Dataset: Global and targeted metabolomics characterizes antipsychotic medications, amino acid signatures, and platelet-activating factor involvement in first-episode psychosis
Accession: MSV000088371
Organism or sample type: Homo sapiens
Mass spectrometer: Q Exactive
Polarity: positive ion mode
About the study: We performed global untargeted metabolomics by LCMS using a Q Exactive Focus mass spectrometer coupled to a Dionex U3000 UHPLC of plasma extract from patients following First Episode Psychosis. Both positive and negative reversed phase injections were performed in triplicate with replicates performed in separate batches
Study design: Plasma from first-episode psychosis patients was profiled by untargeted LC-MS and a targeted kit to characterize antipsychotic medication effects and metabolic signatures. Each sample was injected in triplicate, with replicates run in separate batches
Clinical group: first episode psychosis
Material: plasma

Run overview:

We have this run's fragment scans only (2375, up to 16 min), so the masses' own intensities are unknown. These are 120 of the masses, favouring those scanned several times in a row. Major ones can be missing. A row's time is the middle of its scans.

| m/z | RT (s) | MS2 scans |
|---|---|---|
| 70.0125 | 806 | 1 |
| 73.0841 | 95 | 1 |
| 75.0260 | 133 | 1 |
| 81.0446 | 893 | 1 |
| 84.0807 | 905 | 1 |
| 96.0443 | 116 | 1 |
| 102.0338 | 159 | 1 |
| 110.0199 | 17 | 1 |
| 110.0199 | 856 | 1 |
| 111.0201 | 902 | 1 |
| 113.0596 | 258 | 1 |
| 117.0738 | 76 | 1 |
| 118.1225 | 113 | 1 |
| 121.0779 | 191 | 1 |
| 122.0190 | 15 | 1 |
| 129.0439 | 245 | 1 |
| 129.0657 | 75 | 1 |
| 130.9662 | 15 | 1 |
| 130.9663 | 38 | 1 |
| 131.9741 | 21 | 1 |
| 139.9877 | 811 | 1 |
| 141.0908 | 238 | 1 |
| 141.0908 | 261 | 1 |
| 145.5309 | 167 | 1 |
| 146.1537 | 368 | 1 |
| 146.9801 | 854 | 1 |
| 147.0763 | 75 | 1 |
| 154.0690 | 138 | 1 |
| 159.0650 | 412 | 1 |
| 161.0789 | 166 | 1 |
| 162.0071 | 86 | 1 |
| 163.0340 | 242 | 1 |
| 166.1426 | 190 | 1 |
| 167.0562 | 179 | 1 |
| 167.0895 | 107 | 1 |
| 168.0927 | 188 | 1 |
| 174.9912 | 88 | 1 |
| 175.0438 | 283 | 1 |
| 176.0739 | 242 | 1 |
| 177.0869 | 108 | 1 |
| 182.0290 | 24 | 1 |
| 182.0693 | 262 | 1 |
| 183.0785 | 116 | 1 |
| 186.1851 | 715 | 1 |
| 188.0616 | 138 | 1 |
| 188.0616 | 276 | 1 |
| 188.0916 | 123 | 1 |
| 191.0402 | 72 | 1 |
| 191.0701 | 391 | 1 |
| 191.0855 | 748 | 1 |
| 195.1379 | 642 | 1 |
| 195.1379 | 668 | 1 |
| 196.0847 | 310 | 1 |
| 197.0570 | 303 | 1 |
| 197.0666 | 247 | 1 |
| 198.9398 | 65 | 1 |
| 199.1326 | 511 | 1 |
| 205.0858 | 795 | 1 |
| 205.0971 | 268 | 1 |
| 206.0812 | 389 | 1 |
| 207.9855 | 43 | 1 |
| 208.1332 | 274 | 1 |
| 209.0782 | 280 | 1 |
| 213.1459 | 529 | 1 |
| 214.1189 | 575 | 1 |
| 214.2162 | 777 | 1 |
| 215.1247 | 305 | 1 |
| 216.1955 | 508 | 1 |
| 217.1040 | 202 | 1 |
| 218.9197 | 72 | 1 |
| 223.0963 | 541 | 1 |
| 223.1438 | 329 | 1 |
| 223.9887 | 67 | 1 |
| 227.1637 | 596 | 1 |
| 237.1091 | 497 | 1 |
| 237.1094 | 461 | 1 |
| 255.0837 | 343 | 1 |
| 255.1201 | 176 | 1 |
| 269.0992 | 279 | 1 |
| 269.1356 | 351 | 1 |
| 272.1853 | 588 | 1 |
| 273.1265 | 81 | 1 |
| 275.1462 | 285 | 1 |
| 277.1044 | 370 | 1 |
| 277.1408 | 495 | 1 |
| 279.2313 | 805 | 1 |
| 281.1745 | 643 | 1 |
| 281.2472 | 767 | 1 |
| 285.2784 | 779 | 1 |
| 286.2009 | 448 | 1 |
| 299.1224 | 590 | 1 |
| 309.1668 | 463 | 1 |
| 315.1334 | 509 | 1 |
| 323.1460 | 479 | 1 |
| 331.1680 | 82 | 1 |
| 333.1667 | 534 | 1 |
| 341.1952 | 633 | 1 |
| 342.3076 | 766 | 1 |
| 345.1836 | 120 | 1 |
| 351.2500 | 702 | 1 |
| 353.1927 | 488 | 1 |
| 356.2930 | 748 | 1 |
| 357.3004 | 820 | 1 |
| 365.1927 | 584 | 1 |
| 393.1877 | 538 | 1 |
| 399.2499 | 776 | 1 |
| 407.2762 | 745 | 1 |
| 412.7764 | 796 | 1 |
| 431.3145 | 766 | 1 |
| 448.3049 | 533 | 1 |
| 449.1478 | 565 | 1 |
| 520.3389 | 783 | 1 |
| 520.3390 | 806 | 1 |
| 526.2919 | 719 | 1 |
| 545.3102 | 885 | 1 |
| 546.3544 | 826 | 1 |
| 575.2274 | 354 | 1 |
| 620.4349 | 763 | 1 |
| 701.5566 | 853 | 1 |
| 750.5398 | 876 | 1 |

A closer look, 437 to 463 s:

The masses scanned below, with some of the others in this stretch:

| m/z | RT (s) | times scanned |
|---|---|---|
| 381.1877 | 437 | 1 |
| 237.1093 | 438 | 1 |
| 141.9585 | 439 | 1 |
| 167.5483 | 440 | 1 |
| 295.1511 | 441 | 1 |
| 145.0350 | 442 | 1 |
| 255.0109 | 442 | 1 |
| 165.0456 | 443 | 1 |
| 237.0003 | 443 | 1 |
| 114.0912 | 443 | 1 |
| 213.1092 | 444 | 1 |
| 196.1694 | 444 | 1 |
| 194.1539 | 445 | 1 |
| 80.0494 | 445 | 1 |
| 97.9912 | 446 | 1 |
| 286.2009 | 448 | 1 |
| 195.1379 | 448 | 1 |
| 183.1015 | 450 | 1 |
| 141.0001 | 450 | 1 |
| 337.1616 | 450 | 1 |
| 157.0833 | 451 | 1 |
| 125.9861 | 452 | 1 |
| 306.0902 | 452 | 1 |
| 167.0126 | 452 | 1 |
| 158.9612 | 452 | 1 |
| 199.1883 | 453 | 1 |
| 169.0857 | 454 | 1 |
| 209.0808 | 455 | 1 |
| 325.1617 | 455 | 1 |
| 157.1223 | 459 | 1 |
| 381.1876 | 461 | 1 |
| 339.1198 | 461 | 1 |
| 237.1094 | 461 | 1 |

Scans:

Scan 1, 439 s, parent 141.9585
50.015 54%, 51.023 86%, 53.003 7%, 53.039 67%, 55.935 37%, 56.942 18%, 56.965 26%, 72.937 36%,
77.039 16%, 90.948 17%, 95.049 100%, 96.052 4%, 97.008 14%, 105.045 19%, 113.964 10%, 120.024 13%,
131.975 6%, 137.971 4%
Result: Reads as iron adduct ion (FeC3H4NO2+).

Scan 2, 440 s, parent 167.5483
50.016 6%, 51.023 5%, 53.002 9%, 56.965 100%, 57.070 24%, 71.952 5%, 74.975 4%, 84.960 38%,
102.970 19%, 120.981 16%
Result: Likely inorganic or metal-containing ion.

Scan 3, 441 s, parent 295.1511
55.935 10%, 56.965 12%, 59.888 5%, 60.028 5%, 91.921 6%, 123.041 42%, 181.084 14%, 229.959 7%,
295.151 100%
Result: Ion formula probably C14H24NaO5+.
Fragment ions: m/z 123.041 C5H8NaO2+ (loss of C9H16O3) | m/z 181.084 C8H14NaO3+ (loss of C6H10O2) | m/z 295.151 C14H24NaO5+ precursor

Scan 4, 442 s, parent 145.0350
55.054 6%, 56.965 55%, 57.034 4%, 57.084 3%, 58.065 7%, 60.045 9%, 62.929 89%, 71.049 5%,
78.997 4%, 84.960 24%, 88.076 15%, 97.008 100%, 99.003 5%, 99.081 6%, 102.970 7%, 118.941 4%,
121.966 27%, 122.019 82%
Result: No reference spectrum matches. No confident formula.

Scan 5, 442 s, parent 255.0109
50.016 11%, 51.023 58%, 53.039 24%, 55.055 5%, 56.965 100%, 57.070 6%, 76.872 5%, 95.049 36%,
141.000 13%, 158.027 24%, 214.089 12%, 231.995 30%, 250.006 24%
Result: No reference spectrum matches. No confident formula. Small ions: 53.039 C4H5+, 51.023 C4H3+.

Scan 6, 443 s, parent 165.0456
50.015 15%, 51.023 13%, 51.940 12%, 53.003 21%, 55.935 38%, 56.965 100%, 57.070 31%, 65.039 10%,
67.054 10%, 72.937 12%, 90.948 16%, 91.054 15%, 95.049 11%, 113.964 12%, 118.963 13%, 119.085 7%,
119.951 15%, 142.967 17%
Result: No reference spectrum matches. No confident formula. Small ions: 91.054 C7H7+, 65.039 C5H5+, 51.023 C4H3+.

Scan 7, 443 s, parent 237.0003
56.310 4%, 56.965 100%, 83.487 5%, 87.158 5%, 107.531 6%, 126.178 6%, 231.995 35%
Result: Likely inorganic or metal-containing ion. This scan alone may not settle the call.

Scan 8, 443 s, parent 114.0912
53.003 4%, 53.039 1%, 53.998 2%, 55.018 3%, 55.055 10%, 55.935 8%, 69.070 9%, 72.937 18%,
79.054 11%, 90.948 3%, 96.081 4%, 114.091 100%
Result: Composition C6H12NO+; not identified further.
Fragment ions: m/z 53.003 C3HO+ | m/z 53.039 C4H5+ (loss of C2H7NO) | m/z 55.018 C3H3O+ (loss of C3H9N) | m/z 55.055 C4H7+ (loss of C2H5NO) | m/z 69.070 C5H9+ (loss of CH3NO) | m/z 79.054 C6H7+ (loss of H2O + NH3) | m/z 96.081 C6H10N+ (loss of H2O) | m/z 114.091 C6H12NO+ precursor

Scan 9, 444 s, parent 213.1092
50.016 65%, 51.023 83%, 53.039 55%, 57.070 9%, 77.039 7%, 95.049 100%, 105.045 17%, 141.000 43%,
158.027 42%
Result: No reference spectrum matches. Formula candidates: C7H13N6O2+, score 0.23. Small ions: 105.045 C6H5N2+, 57.070 C4H9+.

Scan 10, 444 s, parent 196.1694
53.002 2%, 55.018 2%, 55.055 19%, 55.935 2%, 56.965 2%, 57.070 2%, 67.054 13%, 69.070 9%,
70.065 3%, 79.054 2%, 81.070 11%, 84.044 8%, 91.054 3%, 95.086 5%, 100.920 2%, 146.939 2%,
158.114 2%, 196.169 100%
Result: Likely formula C12H21NO ([M+H]+, ion C12H22NO+).
Fragment ions: m/z 53.002 C3HO+ (loss of C9H21N) | m/z 55.018 C3H3O+ (loss of C9H19N) | m/z 55.055 C4H7+ (loss of C8H15NO) | m/z 57.070 C4H9+ (loss of C8H13NO) | m/z 67.054 C5H7+ (loss of C7H15NO) | m/z 69.070 C5H9+ (loss of C7H13NO) | m/z 70.065 C4H8N+ (loss of C8H14O) | m/z 79.054 C6H7+ (loss of C6H15NO) | m/z 81.070 C6H9+ (loss of C6H13NO) | m/z 84.044 C4H6NO+ (loss of C8H16) | m/z 91.054 C7H7+ | m/z 95.086 C7H11+ (loss of C5H11NO) | m/z 196.169 C12H22NO+ precursor
Structure candidates for C12H21NO [M+H]+, most likely first: 0.16 5-[(E)-oct-1-enyl]pyrrolidin-2-one, CCCCCCC=CC1CCC(=O)N1 | 0.84 other

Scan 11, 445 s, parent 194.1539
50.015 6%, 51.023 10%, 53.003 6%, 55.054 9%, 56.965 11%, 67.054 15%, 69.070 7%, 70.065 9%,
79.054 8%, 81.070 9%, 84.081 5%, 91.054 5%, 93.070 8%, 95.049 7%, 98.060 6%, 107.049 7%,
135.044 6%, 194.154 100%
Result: Ion formula probably C12H20NO+.
Fragment ions: m/z 50.015 C4H2+• | m/z 51.023 C4H3+ (loss of C8H17NO) | m/z 53.003 C3HO+ (loss of C9H19N) | m/z 55.054 C4H7+ (loss of C8H13NO) | m/z 67.054 C5H7+ (loss of C7H13NO) | m/z 69.070 C5H9+ (loss of C7H11NO) | m/z 70.065 C4H8N+ (loss of C8H12O) | m/z 79.054 C6H7+ (loss of C6H13NO) | m/z 81.070 C6H9+ (loss of C6H11NO) | m/z 84.081 C5H10N+ (loss of C7H10O) | m/z 91.054 C7H7+ (loss of C5H13NO) | m/z 93.070 C7H9+ (loss of C5H11NO) | m/z 95.049 C6H7O+ (loss of C6H13N) | m/z 98.060 C5H8NO+ (loss of C7H12) | m/z 107.049 C7H7O+ (loss of C5H13N) | m/z 194.154 C12H20NO+ precursor

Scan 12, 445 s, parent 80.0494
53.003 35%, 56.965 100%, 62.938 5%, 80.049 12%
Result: Ion formula probably C5H6N+. This scan alone may not settle the call. Some main peaks are unassigned, so the spectrum may be mixed.

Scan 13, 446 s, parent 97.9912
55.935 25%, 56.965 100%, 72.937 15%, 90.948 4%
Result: Likely inorganic or metal-containing ion.

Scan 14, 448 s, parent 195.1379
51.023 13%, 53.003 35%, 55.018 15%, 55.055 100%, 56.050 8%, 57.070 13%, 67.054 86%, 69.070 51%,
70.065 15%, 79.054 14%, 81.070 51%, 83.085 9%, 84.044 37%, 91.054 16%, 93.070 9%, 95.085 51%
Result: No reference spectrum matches. No confident formula. Small ions: 95.085 C7H11+, 93.070 C7H9+, 91.054 C7H7+, 83.085 C6H11+, 81.070 C6H9+, 79.054 C6H7+, 69.070 C5H9+, 67.054 C5H7+, 57.070 C4H9+, 55.055 C4H7+, 55.018 C3H3O+, 51.023 C4H3+.

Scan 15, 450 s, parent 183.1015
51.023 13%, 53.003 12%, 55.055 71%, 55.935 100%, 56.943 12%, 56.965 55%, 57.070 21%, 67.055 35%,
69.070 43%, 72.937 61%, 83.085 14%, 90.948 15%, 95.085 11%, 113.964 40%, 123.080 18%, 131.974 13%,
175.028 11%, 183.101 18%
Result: Ion formula probably C10H15O3+. Some main peaks are unassigned, so the spectrum may be mixed.

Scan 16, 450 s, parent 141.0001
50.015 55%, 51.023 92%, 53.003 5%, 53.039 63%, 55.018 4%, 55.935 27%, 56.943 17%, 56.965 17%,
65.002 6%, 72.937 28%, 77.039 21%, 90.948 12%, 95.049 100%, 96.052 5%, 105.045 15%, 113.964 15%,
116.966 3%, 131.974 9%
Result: Composition C6H5O2S+; not identified further. Some main peaks are unassigned, so the spectrum may be mixed.

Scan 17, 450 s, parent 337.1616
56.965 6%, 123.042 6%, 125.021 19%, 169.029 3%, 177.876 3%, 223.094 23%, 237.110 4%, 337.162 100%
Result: Likely formula C16H26O6 ([M+Na]+, ion C16H26NaO6+).
Fragment ions: m/z 123.042 C5H8NaO2+ | m/z 125.021 C4H6NaO3+ | m/z 223.094 C10H16NaO4+ (loss of C6H10O2) | m/z 237.110 C11H18NaO4+ (loss of C5H8O2) | m/z 337.162 C16H26NaO6+ precursor

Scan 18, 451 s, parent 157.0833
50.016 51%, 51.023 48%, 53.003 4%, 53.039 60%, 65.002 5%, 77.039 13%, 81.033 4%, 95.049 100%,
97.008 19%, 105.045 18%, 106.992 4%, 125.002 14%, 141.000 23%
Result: Ion formula probably C6H14NaO3+. The call may need more than this one scan.

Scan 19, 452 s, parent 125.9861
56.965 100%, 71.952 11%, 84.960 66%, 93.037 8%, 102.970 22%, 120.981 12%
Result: Likely inorganic or metal-containing ion.

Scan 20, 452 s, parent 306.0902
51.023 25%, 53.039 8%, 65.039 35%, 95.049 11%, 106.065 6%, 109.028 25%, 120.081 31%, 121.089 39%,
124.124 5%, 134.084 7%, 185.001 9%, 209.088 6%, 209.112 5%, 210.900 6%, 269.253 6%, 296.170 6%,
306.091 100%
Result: Likely 4-[[4-(dimethylamino)phenyl]diazenyl]benzenesulfonic acid, CN(C)c1ccc(N=Nc2ccc(S(=O)(=O)O)cc2)cc1 (C14H15N3O3S, [M+H]+). Likely class: Organonitrogen compounds.
Fragment ions: m/z 51.023 C4H3+ | m/z 53.039 C4H5+ | m/z 65.039 C5H5+ | m/z 95.049 C6H7O+ | m/z 106.065 C7H8N+ | m/z 109.028 C6H5O2+ (loss of C8H11N3OS) | m/z 120.081 C8H10N+ (*c1ccc(N(C)C)cc1) | m/z 121.089 C8H11N+• | m/z 134.084 C8H10N2+• | m/z 185.001 C6H5N2O3S+ (*N=Nc1ccc(S(=O)(=O)O)cc1) | m/z 306.091 C14H16N3O3S+ precursor
Structure candidates for C14H15N3O3S [M+H]+, most likely first: 0.73 4-[[4-(dimethylamino)phenyl]diazenyl]benzenesulfonic acid, CN(C)c1ccc(N=Nc2ccc(S(=O)(=O)O)cc2)cc1 | 0.27 other

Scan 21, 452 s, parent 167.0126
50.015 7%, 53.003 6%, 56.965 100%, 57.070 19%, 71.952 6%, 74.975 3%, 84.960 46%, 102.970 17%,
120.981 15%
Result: Likely inorganic or metal-containing ion.

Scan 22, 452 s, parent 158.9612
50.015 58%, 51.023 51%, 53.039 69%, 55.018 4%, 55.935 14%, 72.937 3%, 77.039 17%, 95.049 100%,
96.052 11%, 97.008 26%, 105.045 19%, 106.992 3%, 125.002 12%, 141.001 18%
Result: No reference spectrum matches. No confident formula.

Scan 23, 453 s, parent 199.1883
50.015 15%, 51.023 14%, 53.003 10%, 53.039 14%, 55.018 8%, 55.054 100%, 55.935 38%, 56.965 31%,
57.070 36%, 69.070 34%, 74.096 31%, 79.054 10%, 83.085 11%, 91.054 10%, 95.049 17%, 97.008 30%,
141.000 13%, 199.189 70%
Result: Likely formula C12H23NO ([M+H]+, ion C12H24NO+). The selected precursor is its M+1 isotope peak.

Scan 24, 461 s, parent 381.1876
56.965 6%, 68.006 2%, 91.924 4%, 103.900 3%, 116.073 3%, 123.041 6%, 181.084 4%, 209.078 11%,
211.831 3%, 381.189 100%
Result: Ion formula probably C18H30NaO7+.
Fragment ions: m/z 123.041 C5H8NaO2+ | m/z 181.084 C8H14NaO3+ | m/z 209.078 C9H14NaO4+ (loss of C9H16O3) | m/z 381.189 C18H30NaO7+ precursor

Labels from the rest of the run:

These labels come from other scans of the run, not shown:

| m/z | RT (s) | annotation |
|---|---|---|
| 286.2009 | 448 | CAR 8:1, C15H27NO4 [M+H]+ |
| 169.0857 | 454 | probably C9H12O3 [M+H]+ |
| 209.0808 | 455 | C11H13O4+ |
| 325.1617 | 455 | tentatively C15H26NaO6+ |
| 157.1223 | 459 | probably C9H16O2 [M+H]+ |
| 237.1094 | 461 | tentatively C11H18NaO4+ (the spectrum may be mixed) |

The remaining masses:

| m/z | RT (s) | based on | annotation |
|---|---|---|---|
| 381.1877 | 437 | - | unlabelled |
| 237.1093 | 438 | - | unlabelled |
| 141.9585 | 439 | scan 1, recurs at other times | probably an iron adduct ion (perhaps background, or a peak's tail) |
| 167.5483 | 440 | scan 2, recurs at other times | probably an inorganic or metal-containing ion (perhaps background, or a peak's tail) |
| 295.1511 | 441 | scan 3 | tentatively C14H24NaO5+ |
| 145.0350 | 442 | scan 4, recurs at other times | unlabelled (perhaps background, or a peak's tail) |
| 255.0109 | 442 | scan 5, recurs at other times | unlabelled (perhaps background, or a peak's tail) |
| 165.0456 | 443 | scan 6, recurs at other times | unlabelled (perhaps background, or a peak's tail) |
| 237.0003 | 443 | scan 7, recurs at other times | probably an inorganic or metal-containing ion (perhaps background, or a peak's tail) |
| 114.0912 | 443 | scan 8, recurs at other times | C6H12NO+ (perhaps background, or a peak's tail) |
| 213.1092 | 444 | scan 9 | unlabelled |
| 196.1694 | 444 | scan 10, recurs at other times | probably C12H21NO [M+H]+ (perhaps background, or a peak's tail) |
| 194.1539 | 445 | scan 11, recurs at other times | tentatively C12H20NO+ (perhaps background, or a peak's tail) |
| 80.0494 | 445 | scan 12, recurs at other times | tentatively C5H6N+ (the spectrum may be mixed) (perhaps background, or a peak's tail) |
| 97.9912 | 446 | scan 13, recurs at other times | probably an inorganic or metal-containing ion (perhaps background, or a peak's tail) |
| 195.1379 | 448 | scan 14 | unlabelled |
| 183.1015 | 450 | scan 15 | tentatively C10H15O3+ (the spectrum may be mixed) |
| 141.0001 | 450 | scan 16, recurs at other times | probably C6H5O2S+ (the spectrum may be mixed) (perhaps background, or a peak's tail) |
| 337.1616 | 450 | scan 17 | probably C16H26O6 [M+Na]+ |
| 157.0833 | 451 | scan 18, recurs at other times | tentatively C6H14NaO3+ (perhaps background, or a peak's tail) |
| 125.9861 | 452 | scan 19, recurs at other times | probably an inorganic or metal-containing ion (perhaps background, or a peak's tail) |
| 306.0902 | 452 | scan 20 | likely 4-[[4-(dimethylamino)phenyl]diazenyl]benzenesulfonic acid, C14H15N3O3S [M+H]+ |
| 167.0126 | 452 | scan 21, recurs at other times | probably an inorganic or metal-containing ion (perhaps background, or a peak's tail) |
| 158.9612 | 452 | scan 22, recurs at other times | unlabelled (perhaps background, or a peak's tail) |
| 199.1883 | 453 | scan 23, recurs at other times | perhaps an isotope peak of C12H24NO+ (perhaps background, or a peak's tail) |
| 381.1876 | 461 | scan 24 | tentatively C18H30NaO7+ |
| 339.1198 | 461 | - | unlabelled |